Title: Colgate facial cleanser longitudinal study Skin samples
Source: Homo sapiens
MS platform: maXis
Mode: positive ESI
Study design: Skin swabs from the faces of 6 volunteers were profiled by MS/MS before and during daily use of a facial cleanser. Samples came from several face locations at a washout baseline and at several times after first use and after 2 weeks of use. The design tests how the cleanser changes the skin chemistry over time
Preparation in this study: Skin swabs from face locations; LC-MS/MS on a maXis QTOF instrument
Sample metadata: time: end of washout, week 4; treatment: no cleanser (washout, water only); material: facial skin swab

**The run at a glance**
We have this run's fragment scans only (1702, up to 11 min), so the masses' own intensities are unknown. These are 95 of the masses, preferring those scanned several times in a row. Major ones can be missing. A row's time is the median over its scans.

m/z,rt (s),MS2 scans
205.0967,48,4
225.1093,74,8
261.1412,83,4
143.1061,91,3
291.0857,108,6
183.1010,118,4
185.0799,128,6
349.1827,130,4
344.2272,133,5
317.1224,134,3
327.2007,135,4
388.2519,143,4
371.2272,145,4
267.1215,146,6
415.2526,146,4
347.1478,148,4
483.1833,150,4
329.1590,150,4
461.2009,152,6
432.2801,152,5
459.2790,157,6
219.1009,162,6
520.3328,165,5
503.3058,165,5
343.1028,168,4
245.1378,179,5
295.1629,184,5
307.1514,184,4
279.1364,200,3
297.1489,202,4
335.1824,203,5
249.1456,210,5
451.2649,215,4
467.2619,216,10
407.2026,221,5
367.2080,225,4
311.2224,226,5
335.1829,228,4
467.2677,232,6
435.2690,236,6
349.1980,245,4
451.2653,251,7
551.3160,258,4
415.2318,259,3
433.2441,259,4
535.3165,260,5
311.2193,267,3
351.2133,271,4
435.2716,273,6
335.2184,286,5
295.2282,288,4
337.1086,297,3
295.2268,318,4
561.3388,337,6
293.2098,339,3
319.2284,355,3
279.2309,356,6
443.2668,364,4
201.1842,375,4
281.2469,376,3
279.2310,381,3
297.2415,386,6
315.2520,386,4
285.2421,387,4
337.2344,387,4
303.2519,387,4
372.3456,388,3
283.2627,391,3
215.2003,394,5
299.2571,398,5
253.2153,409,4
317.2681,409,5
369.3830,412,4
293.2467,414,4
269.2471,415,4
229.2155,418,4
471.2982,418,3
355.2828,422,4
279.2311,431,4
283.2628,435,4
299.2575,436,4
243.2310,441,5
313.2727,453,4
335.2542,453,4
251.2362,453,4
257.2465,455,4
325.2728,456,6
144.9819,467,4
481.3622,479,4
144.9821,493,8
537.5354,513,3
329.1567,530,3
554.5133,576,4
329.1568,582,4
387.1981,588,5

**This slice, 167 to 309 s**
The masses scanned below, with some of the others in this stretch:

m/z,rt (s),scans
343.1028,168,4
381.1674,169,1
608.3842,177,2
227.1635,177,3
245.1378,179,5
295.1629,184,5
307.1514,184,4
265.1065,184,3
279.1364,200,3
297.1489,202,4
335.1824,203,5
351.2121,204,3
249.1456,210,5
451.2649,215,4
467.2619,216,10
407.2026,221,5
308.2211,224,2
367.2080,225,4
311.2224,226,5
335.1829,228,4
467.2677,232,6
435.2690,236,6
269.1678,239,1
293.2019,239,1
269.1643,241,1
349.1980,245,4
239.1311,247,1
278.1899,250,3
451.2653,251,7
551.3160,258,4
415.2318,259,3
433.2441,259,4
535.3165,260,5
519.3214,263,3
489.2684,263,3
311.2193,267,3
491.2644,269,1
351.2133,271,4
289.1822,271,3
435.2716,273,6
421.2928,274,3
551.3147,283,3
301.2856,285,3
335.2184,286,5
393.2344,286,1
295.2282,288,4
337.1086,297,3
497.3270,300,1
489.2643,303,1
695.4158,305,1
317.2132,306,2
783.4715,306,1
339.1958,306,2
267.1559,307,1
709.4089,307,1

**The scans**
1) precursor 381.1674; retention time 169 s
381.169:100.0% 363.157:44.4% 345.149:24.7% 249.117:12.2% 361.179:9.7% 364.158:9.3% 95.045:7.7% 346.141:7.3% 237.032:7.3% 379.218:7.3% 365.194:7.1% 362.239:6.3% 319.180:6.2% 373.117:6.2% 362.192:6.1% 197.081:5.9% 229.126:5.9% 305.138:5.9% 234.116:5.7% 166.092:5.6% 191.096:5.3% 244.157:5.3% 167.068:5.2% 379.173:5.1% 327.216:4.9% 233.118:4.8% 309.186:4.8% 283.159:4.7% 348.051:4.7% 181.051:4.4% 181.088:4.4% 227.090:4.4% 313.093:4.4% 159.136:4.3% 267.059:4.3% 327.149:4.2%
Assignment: Formula only (level 4): C16H21FN6O4, [M+H]+.
Annotated peaks: 237.032 C10H6FN2O4+; 345.149 C16H18FN6O2+; 363.157 C16H20FN6O3+; 381.169 C16H22FN6O4+ precursor

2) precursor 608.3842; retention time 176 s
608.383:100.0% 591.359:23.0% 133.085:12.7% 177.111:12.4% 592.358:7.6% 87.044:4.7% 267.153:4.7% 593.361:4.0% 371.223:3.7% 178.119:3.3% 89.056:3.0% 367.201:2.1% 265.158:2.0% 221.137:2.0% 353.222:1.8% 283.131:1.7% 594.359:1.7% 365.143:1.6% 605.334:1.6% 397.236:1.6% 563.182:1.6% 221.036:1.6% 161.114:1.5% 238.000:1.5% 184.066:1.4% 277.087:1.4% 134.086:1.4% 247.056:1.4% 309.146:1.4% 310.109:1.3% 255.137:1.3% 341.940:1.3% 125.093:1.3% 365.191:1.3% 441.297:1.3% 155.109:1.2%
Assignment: HO-PEG13-OH, OCCOCCOCCOCCOCCOCCOCCOCCOCCOCCOCCOCCOCCO; C26H54O14, [M+NH4]+. No standard was run.
Ranked candidates for C26H54O14 [M+NH4]+: HO-PEG13-OH, OCCOCCOCCOCCOCCOCCOCCOCCOCCOCCOCCOCCOCCO 1.00; none of these 0.00
Annotated peaks: 87.044 C4H7O2+; 133.085 C6H13O3+ (*CCOCCOCCO); 177.111 C8H17O4+ (*CCOCCOCCOCCO); 221.137 C10H21O5+ (*CCOCCOCCOCCOCCO); 255.137 C17H19O2+; 265.158 C19H21O+; 283.131 C18H19O3+; 309.146 C20H21O3+; 591.359 C26H55O14+; 608.383 C26H58NO14+ precursor

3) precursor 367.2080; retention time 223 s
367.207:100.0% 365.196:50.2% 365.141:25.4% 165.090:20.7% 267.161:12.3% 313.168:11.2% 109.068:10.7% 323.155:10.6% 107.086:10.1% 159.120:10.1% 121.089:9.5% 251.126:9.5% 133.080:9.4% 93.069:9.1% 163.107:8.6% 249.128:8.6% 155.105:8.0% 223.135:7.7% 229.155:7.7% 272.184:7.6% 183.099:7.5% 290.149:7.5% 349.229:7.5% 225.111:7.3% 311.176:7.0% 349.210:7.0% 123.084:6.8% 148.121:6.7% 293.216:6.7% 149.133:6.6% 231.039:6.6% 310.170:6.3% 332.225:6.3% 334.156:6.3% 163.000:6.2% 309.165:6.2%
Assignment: By mass alone: 163.107 C6H15N2O3+, 149.133 C11H17+, 107.086 C8H11+, 93.069 C7H9+.

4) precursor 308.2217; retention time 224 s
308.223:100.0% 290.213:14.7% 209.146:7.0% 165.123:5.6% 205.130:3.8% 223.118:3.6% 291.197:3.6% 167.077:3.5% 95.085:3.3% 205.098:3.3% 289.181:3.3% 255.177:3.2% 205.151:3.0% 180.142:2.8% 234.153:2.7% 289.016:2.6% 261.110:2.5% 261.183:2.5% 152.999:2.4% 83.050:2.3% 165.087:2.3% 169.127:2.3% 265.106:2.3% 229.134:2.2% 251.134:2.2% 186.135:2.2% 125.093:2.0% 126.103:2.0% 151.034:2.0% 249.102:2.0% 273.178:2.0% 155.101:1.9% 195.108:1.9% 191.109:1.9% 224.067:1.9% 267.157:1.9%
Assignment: The ion is C18H30NO3+.

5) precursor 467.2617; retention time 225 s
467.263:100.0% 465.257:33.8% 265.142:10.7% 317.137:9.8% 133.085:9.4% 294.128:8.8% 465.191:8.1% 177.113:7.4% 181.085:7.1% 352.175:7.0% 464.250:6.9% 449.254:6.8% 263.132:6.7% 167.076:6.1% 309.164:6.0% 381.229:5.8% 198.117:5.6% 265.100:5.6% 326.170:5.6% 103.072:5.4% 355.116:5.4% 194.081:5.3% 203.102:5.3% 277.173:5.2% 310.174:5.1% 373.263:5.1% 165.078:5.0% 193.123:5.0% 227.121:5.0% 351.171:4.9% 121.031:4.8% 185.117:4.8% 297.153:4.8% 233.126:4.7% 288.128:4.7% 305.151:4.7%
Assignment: Tentative composition C23H40NaO8+. The call may need more than this one scan.

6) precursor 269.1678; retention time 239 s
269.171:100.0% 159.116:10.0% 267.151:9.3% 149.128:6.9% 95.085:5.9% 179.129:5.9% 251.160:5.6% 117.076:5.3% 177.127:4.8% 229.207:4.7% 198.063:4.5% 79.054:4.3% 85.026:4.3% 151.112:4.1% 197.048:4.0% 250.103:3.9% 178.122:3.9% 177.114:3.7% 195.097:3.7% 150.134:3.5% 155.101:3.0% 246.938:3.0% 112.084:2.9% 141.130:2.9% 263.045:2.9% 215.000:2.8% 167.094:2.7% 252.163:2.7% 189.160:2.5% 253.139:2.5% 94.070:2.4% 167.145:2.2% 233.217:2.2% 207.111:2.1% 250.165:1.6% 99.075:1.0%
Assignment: By mass alone: 149.128 C6H17N2O2+, 79.054 C6H7+.

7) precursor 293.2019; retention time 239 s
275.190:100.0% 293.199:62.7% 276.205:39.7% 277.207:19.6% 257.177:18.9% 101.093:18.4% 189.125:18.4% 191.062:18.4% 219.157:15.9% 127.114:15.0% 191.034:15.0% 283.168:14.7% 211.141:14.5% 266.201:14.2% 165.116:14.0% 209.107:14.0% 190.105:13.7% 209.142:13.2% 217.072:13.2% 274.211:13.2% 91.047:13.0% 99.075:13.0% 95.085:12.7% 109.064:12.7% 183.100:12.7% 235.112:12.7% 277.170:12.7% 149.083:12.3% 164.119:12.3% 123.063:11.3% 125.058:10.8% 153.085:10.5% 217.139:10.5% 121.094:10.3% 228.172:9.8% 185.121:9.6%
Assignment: Precursor loses H2O to 275.190. By mass alone: 95.085 C7H11+.

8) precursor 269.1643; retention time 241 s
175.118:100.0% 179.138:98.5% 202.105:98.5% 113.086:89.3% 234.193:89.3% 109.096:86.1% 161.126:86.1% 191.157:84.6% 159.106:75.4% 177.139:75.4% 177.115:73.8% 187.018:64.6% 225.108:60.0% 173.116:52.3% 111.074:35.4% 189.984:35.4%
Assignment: Tentative composition C17H21N2O+. May be an in-source fragment. Some main peaks are unassigned, so the spectrum may be mixed.

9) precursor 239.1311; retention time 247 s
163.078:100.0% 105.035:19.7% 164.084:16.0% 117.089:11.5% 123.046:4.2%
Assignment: Tentative formulas, best first: C10H23O4S+ 0.14.

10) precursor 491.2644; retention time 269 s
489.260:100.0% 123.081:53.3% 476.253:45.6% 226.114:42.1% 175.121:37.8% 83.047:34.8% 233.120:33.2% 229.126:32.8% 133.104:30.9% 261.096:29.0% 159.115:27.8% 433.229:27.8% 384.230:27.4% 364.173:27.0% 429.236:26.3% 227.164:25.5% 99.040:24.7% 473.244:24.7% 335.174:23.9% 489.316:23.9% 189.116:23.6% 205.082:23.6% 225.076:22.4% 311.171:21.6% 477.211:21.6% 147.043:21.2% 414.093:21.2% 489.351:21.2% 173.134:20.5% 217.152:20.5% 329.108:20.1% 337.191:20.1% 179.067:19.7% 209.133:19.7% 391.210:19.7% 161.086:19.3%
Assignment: By mass alone: 123.081 C8H11O+.

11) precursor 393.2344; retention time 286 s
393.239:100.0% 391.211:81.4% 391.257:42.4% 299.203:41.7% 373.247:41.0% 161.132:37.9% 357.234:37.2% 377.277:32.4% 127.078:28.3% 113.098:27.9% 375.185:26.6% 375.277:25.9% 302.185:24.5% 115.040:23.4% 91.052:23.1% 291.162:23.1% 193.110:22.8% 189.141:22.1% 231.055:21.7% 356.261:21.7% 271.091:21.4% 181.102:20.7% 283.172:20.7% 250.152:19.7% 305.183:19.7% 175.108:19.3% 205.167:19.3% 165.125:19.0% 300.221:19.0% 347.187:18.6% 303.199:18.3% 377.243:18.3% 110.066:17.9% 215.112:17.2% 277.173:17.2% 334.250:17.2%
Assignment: By mass alone: 161.132 C12H17+.

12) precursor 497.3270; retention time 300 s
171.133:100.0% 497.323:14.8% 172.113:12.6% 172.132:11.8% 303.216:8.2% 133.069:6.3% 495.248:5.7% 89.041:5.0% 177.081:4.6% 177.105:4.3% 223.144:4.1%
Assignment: Tentative composition C24H49O10+. This scan alone may not settle the call. Some main peaks are unassigned, so the spectrum may be mixed.

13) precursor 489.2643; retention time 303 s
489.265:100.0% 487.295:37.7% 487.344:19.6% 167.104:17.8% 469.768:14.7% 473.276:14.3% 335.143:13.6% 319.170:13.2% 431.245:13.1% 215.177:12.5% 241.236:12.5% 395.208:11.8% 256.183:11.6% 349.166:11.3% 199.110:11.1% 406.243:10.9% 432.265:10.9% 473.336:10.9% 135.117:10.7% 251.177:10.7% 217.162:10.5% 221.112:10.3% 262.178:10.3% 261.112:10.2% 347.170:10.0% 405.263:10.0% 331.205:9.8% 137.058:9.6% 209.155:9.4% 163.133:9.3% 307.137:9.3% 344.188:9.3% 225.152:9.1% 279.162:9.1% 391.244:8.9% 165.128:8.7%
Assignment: By mass alone: 165.128 C11H17O+, 163.133 C8H19O3+, 135.117 C10H15+.

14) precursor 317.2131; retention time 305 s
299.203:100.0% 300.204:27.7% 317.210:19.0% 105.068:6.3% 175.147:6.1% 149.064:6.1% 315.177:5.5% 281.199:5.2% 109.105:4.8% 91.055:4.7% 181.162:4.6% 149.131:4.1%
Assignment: Tentative composition C20H29O3+. This scan alone may not settle the call.

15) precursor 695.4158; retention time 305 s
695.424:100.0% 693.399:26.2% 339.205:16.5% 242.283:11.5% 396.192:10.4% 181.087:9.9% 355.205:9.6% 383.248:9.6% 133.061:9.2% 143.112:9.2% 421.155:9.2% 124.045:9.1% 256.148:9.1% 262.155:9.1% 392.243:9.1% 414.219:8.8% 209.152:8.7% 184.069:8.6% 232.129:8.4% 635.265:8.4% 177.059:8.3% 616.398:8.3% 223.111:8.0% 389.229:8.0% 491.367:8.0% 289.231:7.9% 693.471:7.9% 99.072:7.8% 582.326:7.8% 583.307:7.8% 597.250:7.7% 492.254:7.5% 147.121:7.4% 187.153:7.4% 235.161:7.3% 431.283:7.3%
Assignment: Tentative composition C32H64NaO14+. Another ion of the same compound would help confirm this.

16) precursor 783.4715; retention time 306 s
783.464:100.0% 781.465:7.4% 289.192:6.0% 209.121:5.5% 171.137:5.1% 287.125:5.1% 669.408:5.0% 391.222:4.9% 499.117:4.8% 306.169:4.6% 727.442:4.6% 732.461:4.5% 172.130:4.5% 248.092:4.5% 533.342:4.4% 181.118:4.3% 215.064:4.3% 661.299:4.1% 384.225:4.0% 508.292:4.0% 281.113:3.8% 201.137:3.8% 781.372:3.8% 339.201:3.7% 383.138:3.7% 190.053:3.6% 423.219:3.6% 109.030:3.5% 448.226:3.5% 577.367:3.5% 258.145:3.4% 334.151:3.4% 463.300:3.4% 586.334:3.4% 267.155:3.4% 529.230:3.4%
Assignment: The ion is C36H72NaO16+. Another ion of the same compound would help confirm this.

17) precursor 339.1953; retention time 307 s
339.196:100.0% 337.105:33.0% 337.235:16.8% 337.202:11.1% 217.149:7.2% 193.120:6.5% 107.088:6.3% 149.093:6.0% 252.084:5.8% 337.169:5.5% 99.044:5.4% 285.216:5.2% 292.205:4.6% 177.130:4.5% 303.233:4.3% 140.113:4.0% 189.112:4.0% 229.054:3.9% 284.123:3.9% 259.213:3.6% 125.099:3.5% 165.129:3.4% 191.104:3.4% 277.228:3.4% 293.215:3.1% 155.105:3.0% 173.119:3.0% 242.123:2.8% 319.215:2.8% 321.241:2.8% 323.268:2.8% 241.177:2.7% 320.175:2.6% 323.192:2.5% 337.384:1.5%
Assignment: Tentative composition C20H28NaO3+. Another ion of the same compound would help confirm this.

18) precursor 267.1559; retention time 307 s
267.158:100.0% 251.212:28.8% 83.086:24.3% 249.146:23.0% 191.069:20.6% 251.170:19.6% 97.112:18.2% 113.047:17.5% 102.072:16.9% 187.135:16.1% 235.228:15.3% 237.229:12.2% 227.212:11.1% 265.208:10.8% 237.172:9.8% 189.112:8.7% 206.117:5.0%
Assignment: Tentative composition C13H24NaO4+. This scan alone may not settle the call.

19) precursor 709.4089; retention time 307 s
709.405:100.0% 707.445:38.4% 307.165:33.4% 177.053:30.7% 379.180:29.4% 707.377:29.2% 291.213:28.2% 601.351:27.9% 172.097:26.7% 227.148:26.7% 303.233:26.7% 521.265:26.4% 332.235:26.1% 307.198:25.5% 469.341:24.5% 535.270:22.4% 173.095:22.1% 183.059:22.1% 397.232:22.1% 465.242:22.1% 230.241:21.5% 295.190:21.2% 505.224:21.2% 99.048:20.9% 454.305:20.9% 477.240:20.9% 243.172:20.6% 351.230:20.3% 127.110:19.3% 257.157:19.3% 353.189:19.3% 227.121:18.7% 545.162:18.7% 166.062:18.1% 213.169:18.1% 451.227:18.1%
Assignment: Tentative composition C41H53N6O5+.
Annotated peaks: 166.062 C7H8N3O2+; 172.097 C8H14NO3+; 173.095 C12H13O+; 227.148 C10H19N4O2+; 243.172 C12H23N2O3+; 257.157 C6H21N6O5+; 291.213 C11H27N6O3+; 303.233 C20H31O2+; 307.198 C12H27N4O5+; 353.189 C26H25O+; 379.180 C26H23N2O+; 397.232 C21H29N6O2+; 451.227 C31H31O3+; 505.224 C31H29N4O3+; 709.405 C41H53N6O5+ precursor

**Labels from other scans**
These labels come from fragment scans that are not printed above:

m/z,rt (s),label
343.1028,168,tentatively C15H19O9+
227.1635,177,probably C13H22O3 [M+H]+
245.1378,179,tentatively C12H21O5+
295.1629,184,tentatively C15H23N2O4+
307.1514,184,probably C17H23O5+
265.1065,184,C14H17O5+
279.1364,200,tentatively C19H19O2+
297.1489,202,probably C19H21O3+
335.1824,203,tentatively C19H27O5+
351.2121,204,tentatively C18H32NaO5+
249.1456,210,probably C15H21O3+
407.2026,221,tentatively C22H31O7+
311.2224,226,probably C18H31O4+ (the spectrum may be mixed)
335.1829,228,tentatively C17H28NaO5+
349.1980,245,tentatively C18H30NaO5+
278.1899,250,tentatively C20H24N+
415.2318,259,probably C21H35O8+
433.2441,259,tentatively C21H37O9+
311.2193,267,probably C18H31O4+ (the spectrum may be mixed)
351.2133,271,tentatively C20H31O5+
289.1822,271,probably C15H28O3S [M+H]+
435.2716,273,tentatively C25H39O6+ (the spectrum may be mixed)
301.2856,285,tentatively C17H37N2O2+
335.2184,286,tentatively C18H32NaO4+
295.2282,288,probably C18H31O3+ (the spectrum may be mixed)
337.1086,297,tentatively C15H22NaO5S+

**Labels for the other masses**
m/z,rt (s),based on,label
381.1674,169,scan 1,probably C16H21FN6O4 [M+H]+
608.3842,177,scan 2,"HO-PEG13-OH, C26H54O14 [M+NH4]+, usually a lab contaminant"
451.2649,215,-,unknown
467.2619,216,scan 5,tentatively C23H40NaO8+
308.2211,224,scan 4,probably C18H30NO3+
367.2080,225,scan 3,unknown
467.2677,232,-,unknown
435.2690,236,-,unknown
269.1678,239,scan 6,unknown
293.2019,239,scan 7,unknown
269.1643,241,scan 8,tentatively C17H21N2O+ (the spectrum may be mixed)
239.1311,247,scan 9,unknown
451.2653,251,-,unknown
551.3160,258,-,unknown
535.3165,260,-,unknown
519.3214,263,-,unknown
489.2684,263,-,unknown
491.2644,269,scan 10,unknown
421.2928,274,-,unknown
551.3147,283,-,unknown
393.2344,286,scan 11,unknown
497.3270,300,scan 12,tentatively C24H49O10+ (the spectrum may be mixed)
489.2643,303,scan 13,unknown
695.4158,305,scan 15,tentatively C32H64NaO14+
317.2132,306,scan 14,tentatively C20H29O3+
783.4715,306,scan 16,probably C36H72NaO16+
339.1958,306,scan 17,tentatively C20H28NaO3+
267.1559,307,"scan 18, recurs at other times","tentatively C13H24NaO4+ (perhaps background, or a peak's tail)"
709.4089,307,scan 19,tentatively C41H53N6O5+